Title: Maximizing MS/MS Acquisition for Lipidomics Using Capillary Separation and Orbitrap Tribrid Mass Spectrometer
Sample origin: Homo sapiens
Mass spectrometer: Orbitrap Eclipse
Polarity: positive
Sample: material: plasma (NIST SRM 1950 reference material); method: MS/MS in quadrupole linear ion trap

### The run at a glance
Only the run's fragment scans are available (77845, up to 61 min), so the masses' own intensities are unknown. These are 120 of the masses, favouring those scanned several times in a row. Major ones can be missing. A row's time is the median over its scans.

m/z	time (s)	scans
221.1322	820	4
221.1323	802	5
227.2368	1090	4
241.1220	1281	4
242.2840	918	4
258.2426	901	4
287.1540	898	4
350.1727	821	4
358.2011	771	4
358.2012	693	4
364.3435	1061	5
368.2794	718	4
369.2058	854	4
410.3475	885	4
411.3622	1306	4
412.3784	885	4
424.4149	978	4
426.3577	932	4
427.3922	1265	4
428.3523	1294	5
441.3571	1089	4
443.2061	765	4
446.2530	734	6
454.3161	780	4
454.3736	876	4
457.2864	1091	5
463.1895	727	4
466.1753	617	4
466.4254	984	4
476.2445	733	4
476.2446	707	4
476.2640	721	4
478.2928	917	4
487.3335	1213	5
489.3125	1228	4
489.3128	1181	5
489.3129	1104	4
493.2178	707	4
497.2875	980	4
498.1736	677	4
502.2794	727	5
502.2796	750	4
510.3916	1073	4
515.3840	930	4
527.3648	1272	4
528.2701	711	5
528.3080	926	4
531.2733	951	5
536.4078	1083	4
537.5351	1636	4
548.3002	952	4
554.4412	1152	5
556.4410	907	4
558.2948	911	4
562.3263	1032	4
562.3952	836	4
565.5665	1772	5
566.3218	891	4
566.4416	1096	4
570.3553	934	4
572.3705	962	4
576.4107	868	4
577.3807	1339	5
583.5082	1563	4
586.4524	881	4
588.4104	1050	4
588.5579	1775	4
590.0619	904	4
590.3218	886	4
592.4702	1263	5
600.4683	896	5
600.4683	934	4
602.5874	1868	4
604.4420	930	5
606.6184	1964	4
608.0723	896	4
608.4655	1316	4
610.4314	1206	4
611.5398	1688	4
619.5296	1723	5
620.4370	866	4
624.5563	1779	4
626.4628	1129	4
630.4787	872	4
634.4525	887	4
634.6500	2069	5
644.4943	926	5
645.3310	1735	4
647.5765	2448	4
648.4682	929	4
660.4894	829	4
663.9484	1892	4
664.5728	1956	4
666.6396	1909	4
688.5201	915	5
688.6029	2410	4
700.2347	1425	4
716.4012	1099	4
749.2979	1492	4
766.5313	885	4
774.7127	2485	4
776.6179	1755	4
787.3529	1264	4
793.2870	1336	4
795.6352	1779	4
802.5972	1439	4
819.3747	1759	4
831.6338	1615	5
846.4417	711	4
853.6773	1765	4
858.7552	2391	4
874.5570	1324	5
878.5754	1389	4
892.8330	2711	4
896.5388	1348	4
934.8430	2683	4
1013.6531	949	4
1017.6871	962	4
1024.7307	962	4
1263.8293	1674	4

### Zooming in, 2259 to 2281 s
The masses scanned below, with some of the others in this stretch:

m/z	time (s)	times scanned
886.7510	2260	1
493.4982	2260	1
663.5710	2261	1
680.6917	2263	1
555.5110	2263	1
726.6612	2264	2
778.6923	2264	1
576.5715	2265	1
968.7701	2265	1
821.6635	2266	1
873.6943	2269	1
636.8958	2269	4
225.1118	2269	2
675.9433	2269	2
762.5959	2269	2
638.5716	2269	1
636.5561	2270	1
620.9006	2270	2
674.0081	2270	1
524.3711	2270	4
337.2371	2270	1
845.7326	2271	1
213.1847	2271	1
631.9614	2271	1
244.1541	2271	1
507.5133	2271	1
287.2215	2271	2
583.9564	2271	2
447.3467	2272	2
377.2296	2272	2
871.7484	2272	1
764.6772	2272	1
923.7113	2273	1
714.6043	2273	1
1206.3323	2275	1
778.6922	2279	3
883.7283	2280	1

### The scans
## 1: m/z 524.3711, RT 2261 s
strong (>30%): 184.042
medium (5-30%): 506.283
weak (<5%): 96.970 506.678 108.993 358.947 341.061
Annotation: Ion formula C26H55NO7P+; adduct and structure open. This scan alone may not settle the call.

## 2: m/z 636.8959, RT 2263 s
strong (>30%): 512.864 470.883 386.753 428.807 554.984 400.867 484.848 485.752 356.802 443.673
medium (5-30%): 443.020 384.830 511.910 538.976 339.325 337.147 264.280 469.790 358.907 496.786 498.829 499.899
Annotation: Likely inorganic or metal-containing ion. Estimated probability 0.65.

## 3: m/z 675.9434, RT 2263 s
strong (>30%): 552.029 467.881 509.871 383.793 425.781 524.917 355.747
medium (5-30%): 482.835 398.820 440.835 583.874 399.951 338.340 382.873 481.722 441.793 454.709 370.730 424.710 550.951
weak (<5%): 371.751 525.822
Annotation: Likely inorganic or metal-containing ion. Estimated probability 0.65.

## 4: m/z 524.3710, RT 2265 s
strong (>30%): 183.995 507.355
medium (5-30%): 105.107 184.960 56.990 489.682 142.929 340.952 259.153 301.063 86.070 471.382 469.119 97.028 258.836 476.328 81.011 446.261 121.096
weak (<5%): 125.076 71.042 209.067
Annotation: Ion formula C26H55NO7P+; adduct and structure open.

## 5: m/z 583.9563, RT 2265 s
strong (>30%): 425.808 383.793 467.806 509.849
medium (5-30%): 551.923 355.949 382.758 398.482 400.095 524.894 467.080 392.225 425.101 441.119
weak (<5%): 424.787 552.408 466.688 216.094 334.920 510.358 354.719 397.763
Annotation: Likely inorganic or metal-containing ion. Estimated probability 0.65.

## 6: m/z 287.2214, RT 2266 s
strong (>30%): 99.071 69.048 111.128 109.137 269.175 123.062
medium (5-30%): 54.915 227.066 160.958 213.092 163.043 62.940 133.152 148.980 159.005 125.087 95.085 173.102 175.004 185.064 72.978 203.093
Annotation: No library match. Formula: undetermined.

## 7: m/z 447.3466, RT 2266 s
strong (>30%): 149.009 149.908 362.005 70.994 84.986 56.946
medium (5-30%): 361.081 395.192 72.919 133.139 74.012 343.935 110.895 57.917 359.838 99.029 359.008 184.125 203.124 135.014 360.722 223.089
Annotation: Ion formula probably C28H47O4+. This scan alone may not settle the call. Much of the strong signal is not assigned to this ion.

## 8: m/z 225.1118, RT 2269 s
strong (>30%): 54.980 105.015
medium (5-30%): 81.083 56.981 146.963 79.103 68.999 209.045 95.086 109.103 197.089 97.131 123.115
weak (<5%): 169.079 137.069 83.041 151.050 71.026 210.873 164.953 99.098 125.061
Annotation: Ion formula C12H17O4+; adduct and structure open. This scan alone may not settle the call.

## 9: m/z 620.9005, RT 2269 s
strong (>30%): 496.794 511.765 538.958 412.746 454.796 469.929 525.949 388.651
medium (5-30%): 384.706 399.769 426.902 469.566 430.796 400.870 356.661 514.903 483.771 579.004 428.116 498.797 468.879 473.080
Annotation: Likely inorganic or metal-containing ion. Estimated probability 0.65.

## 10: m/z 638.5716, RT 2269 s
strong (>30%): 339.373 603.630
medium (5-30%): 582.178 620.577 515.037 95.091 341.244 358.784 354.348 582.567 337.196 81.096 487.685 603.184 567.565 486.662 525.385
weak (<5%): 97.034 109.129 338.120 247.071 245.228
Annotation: Ion formula probably C39H76NO5+. Much of the strong signal is not assigned to this ion.

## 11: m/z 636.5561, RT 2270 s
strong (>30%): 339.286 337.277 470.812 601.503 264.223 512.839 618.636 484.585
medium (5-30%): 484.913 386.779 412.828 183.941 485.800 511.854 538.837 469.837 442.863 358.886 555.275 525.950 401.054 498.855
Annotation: Ion formula probably C39H74NO5+. Much of the strong signal is not assigned to this ion.

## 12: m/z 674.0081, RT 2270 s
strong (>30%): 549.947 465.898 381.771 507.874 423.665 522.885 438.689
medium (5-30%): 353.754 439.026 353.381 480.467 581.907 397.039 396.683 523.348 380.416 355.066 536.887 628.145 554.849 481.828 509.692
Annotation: Likely inorganic or metal-containing ion. Estimated probability 0.65.

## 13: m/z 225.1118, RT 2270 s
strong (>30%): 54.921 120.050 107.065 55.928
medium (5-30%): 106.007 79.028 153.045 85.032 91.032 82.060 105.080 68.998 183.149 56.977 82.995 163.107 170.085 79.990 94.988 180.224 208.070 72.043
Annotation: Ion formula C12H17O4+; adduct and structure open. This scan alone may not settle the call. Much of the strong signal is not assigned to this ion.

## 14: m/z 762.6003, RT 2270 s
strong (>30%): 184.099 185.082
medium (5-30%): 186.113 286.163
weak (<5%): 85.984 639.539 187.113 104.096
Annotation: Ion formula probably C42H85NO8P+. Much of the strong signal is not assigned to this ion.

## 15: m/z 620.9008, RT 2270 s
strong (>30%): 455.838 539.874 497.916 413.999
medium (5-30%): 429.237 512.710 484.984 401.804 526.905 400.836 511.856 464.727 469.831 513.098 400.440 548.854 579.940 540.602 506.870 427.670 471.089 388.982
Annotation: Likely inorganic or metal-containing ion. Estimated probability 0.65.

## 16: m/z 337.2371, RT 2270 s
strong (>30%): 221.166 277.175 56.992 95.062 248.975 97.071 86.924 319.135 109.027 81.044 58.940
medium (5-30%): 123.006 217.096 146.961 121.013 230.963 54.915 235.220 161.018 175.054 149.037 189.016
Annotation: Ion formula probably C20H33O4+. Much of the strong signal is not assigned to this ion.

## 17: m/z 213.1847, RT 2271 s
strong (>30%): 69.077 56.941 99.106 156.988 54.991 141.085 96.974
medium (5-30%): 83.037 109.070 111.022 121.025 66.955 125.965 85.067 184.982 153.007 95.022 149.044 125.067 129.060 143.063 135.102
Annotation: Ion formula probably C13H25O2+. This scan alone may not settle the call. Much of the strong signal is not assigned to this ion.

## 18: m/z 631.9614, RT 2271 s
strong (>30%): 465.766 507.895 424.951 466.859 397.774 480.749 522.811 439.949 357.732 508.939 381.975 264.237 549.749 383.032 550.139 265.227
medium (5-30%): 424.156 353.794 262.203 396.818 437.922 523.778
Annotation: Likely inorganic or metal-containing ion. Estimated probability 0.65.

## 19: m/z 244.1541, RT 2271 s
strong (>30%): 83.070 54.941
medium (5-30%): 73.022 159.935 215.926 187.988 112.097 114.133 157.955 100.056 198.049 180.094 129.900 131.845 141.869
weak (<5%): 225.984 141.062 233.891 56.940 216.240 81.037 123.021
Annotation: Ion formula probably C12H22NO4+. This scan alone may not settle the call. Much of the strong signal is not assigned to this ion.

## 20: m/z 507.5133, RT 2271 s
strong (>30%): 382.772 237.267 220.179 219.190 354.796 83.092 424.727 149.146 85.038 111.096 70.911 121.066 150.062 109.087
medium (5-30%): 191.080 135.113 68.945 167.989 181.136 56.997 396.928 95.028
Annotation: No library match. Formula: undetermined.

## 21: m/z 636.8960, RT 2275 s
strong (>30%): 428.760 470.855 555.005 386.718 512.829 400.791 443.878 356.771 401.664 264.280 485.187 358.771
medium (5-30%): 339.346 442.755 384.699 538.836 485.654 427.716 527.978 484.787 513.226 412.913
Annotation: Likely inorganic or metal-containing ion. Estimated probability 0.65.

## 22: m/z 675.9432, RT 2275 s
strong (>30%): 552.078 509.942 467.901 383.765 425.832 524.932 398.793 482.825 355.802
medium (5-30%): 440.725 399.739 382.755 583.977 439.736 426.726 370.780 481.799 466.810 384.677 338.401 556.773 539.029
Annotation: Likely inorganic or metal-containing ion. Estimated probability 0.65.

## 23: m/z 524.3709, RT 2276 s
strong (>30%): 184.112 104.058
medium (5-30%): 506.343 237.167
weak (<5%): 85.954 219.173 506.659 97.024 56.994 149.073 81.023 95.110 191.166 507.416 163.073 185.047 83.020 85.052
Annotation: Ion formula probably C26H55NO7P+. This scan alone may not settle the call. Estimated probability 0.83.
Peak assignments: m/z 184.112 C13H14N+ | m/z 219.173 C15H23O+

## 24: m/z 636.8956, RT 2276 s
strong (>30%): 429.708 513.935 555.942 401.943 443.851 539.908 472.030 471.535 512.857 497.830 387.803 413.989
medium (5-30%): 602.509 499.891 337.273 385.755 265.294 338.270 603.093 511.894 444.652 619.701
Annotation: Likely inorganic or metal-containing ion. Estimated probability 0.65.

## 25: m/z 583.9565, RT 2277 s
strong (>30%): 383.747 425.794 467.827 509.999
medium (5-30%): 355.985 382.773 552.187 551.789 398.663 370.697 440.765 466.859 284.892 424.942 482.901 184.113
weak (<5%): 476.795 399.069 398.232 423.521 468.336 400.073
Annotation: Likely inorganic or metal-containing ion. Estimated probability 0.65.

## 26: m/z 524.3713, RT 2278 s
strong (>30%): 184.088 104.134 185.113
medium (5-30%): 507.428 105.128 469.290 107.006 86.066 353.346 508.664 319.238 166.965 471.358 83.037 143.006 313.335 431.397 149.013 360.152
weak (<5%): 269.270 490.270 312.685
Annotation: Ion formula probably C26H55NO7P+. Much of the strong signal is not assigned to this ion.

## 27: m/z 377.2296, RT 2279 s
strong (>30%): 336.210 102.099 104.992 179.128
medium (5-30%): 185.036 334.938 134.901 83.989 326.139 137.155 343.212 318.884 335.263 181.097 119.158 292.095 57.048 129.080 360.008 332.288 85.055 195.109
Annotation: Ion formula probably C20H34NaO5+. Much of the strong signal is not assigned to this ion.

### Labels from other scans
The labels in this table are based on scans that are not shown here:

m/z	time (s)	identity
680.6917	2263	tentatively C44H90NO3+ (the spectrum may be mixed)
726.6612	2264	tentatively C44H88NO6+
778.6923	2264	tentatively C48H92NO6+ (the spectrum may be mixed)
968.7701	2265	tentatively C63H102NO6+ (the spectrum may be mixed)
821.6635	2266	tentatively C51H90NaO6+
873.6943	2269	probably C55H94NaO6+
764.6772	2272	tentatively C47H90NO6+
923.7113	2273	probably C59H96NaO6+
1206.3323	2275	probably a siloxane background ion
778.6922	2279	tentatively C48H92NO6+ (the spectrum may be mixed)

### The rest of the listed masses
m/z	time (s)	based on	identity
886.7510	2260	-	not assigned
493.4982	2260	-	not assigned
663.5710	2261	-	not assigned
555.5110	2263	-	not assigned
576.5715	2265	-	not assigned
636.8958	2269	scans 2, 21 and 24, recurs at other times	probably an inorganic or metal-containing ion (perhaps background, or a peak's tail)
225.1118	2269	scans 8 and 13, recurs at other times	probably C12H17O4+ (perhaps background, or a peak's tail)
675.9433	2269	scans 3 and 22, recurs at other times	probably an inorganic or metal-containing ion (perhaps background, or a peak's tail)
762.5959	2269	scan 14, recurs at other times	tentatively C42H85NO8P+ (the spectrum may be mixed) (perhaps background, or a peak's tail)
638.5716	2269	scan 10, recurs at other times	tentatively C39H76NO5+ (the spectrum may be mixed) (perhaps background, or a peak's tail)
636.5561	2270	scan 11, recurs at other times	tentatively C39H74NO5+ (the spectrum may be mixed) (perhaps background, or a peak's tail)
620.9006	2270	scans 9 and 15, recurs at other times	probably an inorganic or metal-containing ion (perhaps background, or a peak's tail)
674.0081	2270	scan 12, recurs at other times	probably an inorganic or metal-containing ion (perhaps background, or a peak's tail)
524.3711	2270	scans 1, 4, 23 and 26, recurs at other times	probably C26H55NO7P+ (perhaps background, or a peak's tail)
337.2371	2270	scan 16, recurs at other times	tentatively C20H33O4+ (the spectrum may be mixed) (perhaps background, or a peak's tail)
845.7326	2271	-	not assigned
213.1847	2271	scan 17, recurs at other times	tentatively C13H25O2+ (the spectrum may be mixed) (perhaps background, or a peak's tail)
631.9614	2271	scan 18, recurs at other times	probably an inorganic or metal-containing ion (perhaps background, or a peak's tail)
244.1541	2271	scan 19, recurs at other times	tentatively C12H22NO4+ (the spectrum may be mixed) (perhaps background, or a peak's tail)
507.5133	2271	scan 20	not assigned
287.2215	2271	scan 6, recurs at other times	not assigned (perhaps background, or a peak's tail)
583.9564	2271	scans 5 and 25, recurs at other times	probably an inorganic or metal-containing ion (perhaps background, or a peak's tail)
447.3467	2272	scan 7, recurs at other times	tentatively C28H47O4+ (the spectrum may be mixed) (perhaps background, or a peak's tail)
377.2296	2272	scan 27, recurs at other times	tentatively C20H34NaO5+ (the spectrum may be mixed) (perhaps background, or a peak's tail)
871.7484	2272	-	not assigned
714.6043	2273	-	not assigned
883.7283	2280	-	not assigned